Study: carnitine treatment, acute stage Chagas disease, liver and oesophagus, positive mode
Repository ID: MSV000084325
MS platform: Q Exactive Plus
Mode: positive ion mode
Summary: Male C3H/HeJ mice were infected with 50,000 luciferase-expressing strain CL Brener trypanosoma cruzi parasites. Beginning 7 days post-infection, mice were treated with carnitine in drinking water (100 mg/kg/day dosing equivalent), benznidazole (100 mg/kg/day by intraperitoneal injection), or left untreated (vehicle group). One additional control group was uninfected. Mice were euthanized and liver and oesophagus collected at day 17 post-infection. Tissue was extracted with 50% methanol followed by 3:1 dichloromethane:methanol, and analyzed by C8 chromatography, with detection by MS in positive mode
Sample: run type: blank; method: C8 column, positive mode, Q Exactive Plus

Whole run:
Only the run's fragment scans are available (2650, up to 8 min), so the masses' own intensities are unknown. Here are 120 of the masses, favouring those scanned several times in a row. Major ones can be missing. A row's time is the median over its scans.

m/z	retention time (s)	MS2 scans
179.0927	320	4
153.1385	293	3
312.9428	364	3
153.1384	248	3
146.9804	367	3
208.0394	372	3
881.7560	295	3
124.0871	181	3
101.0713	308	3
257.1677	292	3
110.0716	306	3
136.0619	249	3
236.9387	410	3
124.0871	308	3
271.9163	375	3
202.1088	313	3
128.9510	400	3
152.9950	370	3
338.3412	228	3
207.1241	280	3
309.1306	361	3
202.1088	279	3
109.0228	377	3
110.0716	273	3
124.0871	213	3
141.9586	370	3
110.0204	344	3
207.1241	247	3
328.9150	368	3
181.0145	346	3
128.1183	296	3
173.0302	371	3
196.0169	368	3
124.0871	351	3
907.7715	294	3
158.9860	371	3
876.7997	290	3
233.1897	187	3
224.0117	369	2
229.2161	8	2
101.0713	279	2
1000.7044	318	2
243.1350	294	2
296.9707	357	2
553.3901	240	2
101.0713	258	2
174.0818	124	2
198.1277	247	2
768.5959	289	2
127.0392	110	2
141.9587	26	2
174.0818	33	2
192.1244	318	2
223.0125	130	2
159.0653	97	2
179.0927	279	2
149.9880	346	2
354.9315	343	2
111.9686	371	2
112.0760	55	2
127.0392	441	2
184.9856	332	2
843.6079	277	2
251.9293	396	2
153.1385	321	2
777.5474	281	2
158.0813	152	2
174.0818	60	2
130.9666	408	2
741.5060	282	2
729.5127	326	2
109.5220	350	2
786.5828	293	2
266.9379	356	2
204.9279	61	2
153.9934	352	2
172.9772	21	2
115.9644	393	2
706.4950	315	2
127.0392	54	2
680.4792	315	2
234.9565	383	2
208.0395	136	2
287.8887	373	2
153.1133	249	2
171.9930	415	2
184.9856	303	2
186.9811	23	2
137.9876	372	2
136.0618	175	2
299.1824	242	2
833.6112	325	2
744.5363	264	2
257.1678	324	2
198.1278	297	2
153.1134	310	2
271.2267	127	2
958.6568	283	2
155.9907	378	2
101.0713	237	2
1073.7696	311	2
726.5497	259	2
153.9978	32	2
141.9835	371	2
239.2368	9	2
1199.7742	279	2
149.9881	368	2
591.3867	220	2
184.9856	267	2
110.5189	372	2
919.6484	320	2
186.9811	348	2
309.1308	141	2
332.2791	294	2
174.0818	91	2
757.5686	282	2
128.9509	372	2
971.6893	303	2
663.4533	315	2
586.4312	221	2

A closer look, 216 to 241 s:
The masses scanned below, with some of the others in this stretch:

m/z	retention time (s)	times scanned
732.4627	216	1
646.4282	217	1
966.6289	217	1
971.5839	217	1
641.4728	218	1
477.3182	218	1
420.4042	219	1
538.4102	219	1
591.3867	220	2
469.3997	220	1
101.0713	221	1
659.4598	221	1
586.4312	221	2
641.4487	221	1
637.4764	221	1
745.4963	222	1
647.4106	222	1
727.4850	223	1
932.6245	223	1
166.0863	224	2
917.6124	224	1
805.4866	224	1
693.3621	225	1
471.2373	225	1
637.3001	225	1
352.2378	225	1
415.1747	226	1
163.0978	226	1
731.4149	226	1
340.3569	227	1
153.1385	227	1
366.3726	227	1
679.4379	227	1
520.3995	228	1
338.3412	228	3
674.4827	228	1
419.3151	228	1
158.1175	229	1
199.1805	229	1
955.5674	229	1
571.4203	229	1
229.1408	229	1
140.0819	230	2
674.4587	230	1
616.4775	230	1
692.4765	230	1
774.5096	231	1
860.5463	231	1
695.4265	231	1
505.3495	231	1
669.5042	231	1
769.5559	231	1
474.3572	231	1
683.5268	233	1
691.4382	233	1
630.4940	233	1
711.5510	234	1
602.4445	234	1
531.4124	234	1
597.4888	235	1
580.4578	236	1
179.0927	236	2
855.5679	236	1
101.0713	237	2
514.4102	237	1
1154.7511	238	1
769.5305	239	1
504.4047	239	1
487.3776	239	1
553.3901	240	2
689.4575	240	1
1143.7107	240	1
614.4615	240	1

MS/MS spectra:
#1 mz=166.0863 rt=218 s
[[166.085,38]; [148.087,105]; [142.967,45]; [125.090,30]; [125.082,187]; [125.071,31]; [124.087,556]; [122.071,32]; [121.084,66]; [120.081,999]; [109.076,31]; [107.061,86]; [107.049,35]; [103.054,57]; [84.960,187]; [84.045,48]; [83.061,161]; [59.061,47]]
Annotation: Losses from the precursor: CH2O2 to 120.081. Fragment formulas: 120.081 C8H10N+, 103.054 C8H7+, 84.045 C4H6NO+. Likely Phenylalanine, NC(Cc1ccccc1)C(=O)O (C9H11NO2, [M+H]+).

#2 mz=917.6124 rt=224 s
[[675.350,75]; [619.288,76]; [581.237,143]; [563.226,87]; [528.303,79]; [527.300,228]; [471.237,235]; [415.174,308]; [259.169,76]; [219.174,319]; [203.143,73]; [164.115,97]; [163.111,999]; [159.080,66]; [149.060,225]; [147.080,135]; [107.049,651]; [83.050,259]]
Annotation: Fragments: 471.237 C27H35O7+, 415.174 C23H27O7+, 219.174 C15H23O+, 163.111 C11H15O+, 107.049 C7H7O+, 83.050 C5H7O+. Likely CC(C)(C)c1cc(CCC(=O)OCC(CO)(COC(=O)CCc2cc(C(C)(C)C)c(O)c(C(C)(C)C)c2)COC(=O)CCc2cc(C(C)(C)C)c(O)c(C(C)(C)C)c2)cc(C(C)(C)C)c1O (C56H84O10, [M+H]+). (p = 0.75).
Structure candidates for C56H84O10 [M+H]+, most likely first: CC(C)(C)c1cc(CCC(=O)OCC(CO)(COC(=O)CCc2cc(C(C)(C)C)c(O)c(C(C)(C)C)c2)COC(=O)CCc2cc(C(C)(C)C)c(O)c(C(C)(C)C)c2)cc(C(C)(C)C)c1O, p=0.75; something else, p=0.25

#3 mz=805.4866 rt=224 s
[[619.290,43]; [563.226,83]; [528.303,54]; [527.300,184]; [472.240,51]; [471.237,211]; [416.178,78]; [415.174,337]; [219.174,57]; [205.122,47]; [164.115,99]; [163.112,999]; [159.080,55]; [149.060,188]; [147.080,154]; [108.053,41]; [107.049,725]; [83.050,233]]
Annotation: Fragments with one fitting formula: 107.049 C7H7O+, 83.050 C5H7O+. Formula: undetermined. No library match.

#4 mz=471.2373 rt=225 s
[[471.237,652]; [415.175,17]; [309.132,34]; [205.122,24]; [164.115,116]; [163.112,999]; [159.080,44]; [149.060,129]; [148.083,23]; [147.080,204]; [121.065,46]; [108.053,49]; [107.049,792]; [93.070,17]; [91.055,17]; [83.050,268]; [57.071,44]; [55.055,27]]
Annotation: Assigned ions: 163.112 C11H15O+, 149.060 C9H9O2+, 147.080 C10H11O+, 121.065 C8H9O+, 107.049 C7H7O+, 83.050 C5H7O+. Likely formula C27H34O7 ([M+H]+, ion C27H35O7+). (p = 0.72).
Structure candidates for C27H34O7 [M+H]+, most likely first: CC(C)(C)c1cc(CCC(=O)OCC2(COC(=O)CCc3ccc(O)cc3)COC2)ccc1O (in silico), p=0.17; something else, p=0.83

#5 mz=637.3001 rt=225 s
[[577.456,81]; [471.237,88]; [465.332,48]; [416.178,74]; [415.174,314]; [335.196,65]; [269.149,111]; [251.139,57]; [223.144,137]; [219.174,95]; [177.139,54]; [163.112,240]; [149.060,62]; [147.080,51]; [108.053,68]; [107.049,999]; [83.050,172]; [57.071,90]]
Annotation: Fragments with one fitting formula: 107.049 C7H7O+, 83.050 C5H7O+, 57.071 C4H9+. Formula: undetermined. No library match.

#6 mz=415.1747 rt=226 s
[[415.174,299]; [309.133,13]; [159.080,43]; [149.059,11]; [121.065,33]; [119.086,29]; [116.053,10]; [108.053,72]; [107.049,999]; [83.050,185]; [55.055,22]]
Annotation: Fragments with one fitting formula: 107.049 C7H7O+, 83.050 C5H7O+. Formula: undetermined. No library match.

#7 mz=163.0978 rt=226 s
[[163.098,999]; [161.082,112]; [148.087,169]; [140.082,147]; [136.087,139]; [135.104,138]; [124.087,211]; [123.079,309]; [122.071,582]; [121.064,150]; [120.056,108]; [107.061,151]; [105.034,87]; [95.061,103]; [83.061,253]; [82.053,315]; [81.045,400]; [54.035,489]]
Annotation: Fragments: 122.071 C6H8N3+, 54.035 C3H4N+. Ion formula C8H11N4+; adduct and structure open. (p = 1.00)

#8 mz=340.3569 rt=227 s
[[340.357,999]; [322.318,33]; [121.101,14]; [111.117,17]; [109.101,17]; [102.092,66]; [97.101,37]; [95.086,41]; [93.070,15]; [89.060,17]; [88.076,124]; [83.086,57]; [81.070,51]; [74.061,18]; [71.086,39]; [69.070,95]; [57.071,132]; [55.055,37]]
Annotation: Fragments: 88.076 C4H10NO+, 69.070 C5H9+, 57.071 C4H9+. Likely formula C22H45NO ([M+H]+, ion C22H46NO+). (p = 0.74).
Structure candidates for C22H45NO [M+H]+, most likely first: Docosanamide, CCCCCCCCCCCCCCCCCCCCCC(N)=O, p=0.23; something else, p=0.77

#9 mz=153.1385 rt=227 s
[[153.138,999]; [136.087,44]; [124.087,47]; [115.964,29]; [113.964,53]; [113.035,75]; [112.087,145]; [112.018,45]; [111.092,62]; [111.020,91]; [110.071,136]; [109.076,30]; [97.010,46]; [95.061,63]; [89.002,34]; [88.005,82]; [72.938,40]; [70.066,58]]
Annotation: Losses from the precursor: C3H6 to 111.092. Ion formula probably C9H17N2+. A better scan would help confirm this.

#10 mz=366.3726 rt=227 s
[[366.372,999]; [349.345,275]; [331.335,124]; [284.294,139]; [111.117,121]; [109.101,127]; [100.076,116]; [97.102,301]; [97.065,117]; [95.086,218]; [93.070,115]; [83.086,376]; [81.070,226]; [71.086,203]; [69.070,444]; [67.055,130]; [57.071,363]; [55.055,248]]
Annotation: Losses from the precursor: NH3 to 349.345, H2O + NH3 to 331.335. Fragment formulas: 97.102 C7H13+, 83.086 C6H11+, 69.070 C5H9+, 57.071 C4H9+. Likely formula C24H47NO ([M+H]+, ion C24H48NO+). (p = 0.94) Likely class: Fatty Acyls.

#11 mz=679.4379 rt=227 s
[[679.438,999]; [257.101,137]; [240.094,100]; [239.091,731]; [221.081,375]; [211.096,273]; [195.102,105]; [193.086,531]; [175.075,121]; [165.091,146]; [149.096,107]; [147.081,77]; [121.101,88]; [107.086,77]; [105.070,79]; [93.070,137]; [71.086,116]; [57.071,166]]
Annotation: Fragments with one fitting formula: 121.101 C9H13+, 105.070 C8H9+, 93.070 C7H9+, 71.086 C5H11+, 57.071 C4H9+. Formula candidates: C38H63O10+, score 0.12. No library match.

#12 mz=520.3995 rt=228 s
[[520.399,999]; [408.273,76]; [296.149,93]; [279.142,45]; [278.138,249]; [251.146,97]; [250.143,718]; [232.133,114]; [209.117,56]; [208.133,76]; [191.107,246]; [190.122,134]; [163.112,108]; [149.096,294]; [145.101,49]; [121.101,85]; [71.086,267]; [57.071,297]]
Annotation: Assigned ions: 278.138 C15H20NO4+, 250.143 C14H20NO3+, 191.107 C12H15O2+, 149.096 C10H13O+, 71.086 C5H11+, 57.071 C4H9+. Ion formula probably C31H54NO5+. (p = 0.53)

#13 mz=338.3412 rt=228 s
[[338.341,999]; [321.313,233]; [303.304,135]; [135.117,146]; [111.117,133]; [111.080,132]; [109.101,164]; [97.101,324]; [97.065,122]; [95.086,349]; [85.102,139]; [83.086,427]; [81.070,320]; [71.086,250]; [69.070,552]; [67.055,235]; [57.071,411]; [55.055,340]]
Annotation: Fragments: 83.086 C6H11+, 69.070 C5H9+. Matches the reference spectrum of FA 22:1 amide: C22H43NO, ion [M+H]+.

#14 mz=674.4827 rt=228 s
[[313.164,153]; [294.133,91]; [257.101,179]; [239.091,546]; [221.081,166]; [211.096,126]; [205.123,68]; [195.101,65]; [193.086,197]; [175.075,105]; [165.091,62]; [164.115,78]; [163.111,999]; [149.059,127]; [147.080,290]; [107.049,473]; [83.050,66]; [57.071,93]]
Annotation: Fragments with one fitting formula: 107.049 C7H7O+, 83.050 C5H7O+, 57.071 C4H9+. Formula: undetermined. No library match.

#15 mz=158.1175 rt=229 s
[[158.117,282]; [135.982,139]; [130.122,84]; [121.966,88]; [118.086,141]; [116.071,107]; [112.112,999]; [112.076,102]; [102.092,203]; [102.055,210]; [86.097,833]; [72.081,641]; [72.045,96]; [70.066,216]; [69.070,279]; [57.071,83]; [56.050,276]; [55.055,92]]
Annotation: Assigned ions: 112.112 C7H14N+, 86.097 C5H12N+, 72.081 C4H10N+, 70.066 C4H8N+, 69.070 C5H9+, 56.050 C3H6N+. Likely formula C8H15NO2 ([M+H]+, ion C8H16NO2+). (p = 0.84).
Structure candidates for C8H15NO2 [M+H]+, most likely first: 2-(ethenylamino)-4-methylpentanoic acid, C=CNC(CC(C)C)C(=O)O, p=0.12; 2-methyl-4-(2-methylpropyl)-1,3-oxazolidin-5-one, CC(C)CC1NC(C)OC1=O, p=0.04; something else, p=0.84

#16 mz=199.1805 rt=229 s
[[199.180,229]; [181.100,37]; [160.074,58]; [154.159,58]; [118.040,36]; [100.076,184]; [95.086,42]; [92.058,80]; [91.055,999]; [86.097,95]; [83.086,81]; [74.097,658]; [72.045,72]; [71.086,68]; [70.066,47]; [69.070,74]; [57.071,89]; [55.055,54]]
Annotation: Ion formula probably C11H23N2O+. The call may need more than this one scan. (p = 0.83).
Structure candidates for C11H22N2O [M+H]+, most likely first: 3-cyclohexyl-1,1-diethylurea, CCN(CC)C(=O)NC1CCCCC1, p=0.30; 3-(cyclopentylmethyl)-1,1-diethylurea, CCN(CC)C(=O)NCC1CCCC1, p=0.04; something else, p=0.66

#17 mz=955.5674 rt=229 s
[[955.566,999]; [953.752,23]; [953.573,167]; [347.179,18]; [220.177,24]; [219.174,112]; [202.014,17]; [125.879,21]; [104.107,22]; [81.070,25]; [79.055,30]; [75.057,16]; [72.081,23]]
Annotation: Appears at about the same time as scan 2, and the two masses fit one molecule, C56H84O10, as [M+H]+ there and [M+K]+ here. So this ion is probably C56H84KO10+.

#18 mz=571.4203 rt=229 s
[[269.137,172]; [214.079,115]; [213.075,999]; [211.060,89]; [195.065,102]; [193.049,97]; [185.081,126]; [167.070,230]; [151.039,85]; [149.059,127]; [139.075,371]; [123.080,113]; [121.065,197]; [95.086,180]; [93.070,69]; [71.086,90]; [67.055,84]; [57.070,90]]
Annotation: Fragment formulas: 213.075 C10H13O5+, 167.070 C9H11O3+, 139.075 C8H11O2+, 121.065 C8H9O+. Ion formula probably C32H59O8+. (p = 0.53)

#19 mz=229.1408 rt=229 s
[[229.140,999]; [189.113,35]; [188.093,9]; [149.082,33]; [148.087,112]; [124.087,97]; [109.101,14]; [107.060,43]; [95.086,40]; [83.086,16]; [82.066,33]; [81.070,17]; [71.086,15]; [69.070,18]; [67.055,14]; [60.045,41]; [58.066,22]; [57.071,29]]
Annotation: Likely formula C10H22O4 ([M+Na]+, ion C10H22NaO4+). Another ion of the same compound would help confirm this. (p = 0.71)

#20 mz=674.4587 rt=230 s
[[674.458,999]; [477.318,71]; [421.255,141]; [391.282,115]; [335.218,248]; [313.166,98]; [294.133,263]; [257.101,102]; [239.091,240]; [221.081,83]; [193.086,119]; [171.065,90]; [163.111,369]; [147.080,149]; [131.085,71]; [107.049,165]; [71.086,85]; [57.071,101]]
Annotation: Fragments with one fitting formula: 131.085 C10H11+, 107.049 C7H7O+, 71.086 C5H11+, 57.071 C4H9+. Formula candidates: C37H65NNaO8+, score 0.15. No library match.

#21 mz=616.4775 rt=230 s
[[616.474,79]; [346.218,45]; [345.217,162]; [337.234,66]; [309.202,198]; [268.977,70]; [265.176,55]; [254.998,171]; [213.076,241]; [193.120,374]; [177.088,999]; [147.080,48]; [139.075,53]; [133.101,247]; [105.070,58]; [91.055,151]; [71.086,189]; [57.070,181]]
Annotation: Fragments with one fitting formula: 133.101 C10H13+, 105.070 C8H9+, 91.055 C7H7+, 71.086 C5H11+, 57.070 C4H9+. Formula: undetermined. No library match.

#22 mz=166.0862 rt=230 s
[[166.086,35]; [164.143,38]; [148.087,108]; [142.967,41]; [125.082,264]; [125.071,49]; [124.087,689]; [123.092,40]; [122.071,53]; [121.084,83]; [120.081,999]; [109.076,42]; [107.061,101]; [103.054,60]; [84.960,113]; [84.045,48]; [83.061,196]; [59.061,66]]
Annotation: Losses from the precursor: CH2O2 to 120.081. Fragment formulas: 120.081 C8H10N+, 103.054 C8H7+, 84.045 C4H6NO+. Likely Phenylalanine, NC(Cc1ccccc1)C(=O)O (C9H11NO2, [M+H]+).

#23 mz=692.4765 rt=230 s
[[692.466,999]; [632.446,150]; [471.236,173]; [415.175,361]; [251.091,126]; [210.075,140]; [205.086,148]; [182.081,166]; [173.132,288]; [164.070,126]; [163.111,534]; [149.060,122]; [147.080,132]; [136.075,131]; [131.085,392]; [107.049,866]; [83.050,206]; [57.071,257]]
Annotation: Fragments with one fitting formula: 173.132 C13H17+, 131.085 C10H11+, 107.049 C7H7O+, 83.050 C5H7O+, 57.071 C4H9+. Formula candidates: C36H70NO9S+, score 0.13; C39H66NO9+, score 0.09. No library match.

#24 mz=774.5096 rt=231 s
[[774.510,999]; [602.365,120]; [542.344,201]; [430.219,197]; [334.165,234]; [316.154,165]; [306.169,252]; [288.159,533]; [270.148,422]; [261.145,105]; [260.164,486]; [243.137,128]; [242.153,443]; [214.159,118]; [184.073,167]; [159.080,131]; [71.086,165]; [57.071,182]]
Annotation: Fragments with one fitting formula: 71.086 C5H11+, 57.071 C4H9+. Formula: undetermined. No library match.

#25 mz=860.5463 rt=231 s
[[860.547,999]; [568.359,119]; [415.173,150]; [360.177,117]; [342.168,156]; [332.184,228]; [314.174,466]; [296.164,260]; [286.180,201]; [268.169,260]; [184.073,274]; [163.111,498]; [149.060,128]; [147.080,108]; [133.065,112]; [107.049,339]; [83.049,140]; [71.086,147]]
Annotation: Ion formula probably C46H80NNaO10P+. Another ion of the same compound would help confirm this. (p = 0.66)

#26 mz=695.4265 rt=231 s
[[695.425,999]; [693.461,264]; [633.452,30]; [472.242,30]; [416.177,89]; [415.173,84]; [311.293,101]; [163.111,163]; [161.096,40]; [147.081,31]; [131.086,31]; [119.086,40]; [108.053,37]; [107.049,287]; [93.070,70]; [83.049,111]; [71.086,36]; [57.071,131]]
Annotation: Fragments with one fitting formula: 119.086 C9H11+, 107.049 C7H7O+, 93.070 C7H9+, 83.049 C5H7O+, 57.071 C4H9+. Formula: undetermined. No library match.

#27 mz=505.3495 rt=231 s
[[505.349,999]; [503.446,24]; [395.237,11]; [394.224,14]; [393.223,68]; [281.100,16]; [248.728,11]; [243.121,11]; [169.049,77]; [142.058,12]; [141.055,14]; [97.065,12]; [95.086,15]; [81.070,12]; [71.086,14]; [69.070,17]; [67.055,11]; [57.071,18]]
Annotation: Fragments with one fitting formula: 141.055 C7H9O3+, 95.086 C7H11+, 71.086 C5H11+, 69.070 C5H9+, 57.071 C4H9+. Formula: undetermined. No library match.

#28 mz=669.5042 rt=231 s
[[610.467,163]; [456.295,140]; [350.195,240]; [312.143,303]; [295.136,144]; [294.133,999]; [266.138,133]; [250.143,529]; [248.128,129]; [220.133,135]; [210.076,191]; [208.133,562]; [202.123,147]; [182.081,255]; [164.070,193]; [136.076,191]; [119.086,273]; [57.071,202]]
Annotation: Fragments with one fitting formula: 119.086 C9H11+, 57.071 C4H9+. Formula candidates: C37H69N2O8+, score 0.34. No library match.

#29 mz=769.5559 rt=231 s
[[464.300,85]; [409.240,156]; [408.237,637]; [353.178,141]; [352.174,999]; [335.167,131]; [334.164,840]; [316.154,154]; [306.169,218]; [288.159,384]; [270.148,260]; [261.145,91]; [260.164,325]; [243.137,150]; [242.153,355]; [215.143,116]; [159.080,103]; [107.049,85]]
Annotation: Fragments with one fitting formula: 107.049 C7H7O+. Formula: undetermined. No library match.

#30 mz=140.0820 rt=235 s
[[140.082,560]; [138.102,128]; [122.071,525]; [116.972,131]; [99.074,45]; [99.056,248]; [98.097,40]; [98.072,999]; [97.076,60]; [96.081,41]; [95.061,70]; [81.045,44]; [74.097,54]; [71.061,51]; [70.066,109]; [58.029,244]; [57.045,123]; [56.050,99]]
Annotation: Ion formula C6H10N3O+; adduct and structure open. (p = 0.99)

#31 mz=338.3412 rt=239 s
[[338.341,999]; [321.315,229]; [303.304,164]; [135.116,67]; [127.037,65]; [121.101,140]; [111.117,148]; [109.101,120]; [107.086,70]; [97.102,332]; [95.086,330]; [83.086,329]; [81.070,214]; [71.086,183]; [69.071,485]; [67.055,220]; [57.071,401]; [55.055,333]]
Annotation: Peaks explained: 97.102 C7H13+, 69.071 C5H9+, 57.071 C4H9+, 55.055 C4H7+. [M+H]+ of FA 22:1 amide, C22H43NO. (p = 0.95)

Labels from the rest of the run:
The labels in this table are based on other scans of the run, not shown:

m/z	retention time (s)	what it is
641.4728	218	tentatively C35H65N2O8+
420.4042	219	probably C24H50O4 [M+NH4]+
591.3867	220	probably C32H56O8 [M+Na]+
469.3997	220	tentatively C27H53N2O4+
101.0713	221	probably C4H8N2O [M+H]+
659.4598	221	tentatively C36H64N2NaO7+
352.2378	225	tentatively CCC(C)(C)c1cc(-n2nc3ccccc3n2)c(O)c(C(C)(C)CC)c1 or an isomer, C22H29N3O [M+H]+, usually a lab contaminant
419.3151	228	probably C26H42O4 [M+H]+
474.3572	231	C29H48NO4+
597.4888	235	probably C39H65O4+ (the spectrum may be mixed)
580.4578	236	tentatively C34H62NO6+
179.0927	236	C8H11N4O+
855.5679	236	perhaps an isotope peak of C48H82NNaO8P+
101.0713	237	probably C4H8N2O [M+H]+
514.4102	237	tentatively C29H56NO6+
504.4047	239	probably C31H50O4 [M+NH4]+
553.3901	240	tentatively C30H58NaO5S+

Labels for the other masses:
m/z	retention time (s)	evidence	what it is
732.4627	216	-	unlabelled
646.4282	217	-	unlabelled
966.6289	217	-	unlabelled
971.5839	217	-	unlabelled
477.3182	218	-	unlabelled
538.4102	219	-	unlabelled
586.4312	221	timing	probably [M+NH4]+ of the molecule that gives 591.3867 (C32H56O8)
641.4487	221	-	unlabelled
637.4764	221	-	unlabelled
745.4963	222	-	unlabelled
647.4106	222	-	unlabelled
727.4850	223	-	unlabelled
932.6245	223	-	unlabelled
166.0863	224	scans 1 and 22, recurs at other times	likely Phenylalanine, C9H11NO2 [M+H]+ (perhaps background, or a peak's tail)
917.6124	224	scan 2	likely CC(C)(C)c1cc(CCC(=O)OCC(CO)(COC(=O)CCc2cc(C(C)(C)C)c(O)c(C(C)(C)C)c2)COC(=O)CCc2cc(C(C)(C)C)c(O)c(C(C)(C)C)c2)cc(C(C)(C)C)c1O, C56H84O10 [M+H]+, usually a lab contaminant
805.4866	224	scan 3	unlabelled
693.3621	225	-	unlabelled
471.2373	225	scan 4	probably C27H34O7 [M+H]+
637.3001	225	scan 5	unlabelled
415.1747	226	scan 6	unlabelled
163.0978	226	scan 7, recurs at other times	C8H11N4+ (perhaps background, or a peak's tail)
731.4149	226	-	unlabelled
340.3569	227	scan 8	probably C22H45NO [M+H]+
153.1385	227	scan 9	tentatively C9H17N2+
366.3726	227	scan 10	probably C24H47NO [M+H]+
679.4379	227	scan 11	unlabelled
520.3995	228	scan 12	tentatively C31H54NO5+
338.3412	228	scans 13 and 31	putatively FA 22:1 amide, C22H43NO [M+H]+, usually a lab contaminant
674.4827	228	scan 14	unlabelled
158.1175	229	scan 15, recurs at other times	probably C8H15NO2 [M+H]+ (perhaps background, or a peak's tail)
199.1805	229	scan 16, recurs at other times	tentatively C11H23N2O+ (perhaps background, or a peak's tail)
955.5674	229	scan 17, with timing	probably [M+K]+ of the molecule that gives 917.6124 (C56H84O10), usually a lab contaminant
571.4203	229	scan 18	tentatively C32H59O8+
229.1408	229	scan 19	probably C10H22O4 [M+Na]+
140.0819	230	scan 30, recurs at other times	C6H10N3O+ (perhaps background, or a peak's tail)
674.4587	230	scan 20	unlabelled
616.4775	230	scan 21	unlabelled
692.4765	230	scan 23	unlabelled
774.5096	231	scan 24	unlabelled
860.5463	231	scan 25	tentatively C46H80NNaO10P+
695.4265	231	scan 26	unlabelled
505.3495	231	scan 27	unlabelled
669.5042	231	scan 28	unlabelled
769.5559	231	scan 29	unlabelled
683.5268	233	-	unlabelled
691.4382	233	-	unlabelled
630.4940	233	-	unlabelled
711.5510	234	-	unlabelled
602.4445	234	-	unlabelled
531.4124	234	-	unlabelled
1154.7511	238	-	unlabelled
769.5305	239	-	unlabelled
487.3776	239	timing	probably [M+H]+ of the molecule that gives 504.4047 (C31H50O4)
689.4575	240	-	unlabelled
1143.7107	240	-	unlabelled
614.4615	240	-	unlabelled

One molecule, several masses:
- At 220 s, 2 masses probably come from one molecule, C32H56O8: 591.3867 [M+Na]+ and 586.4312 [M+NH4]+.
- At 224 s, 2 masses probably come from one molecule, likely CC(C)(C)c1cc(CCC(=O)OCC(CO)(COC(=O)CCc2cc(C(C)(C)C)c(O)c(C(C)(C)C)c2)COC(=O)CCc2cc(C(C)(C)C)c(O)c(C(C)(C)C)c2)cc(C(C)(C)C)c1O (C56H84O10), usually a lab contaminant: 917.6124 [M+H]+ and 955.5674 [M+K]+.
- At 239 s, 2 masses probably come from one molecule, C31H50O4: 504.4047 [M+NH4]+ and 487.3776 [M+H]+.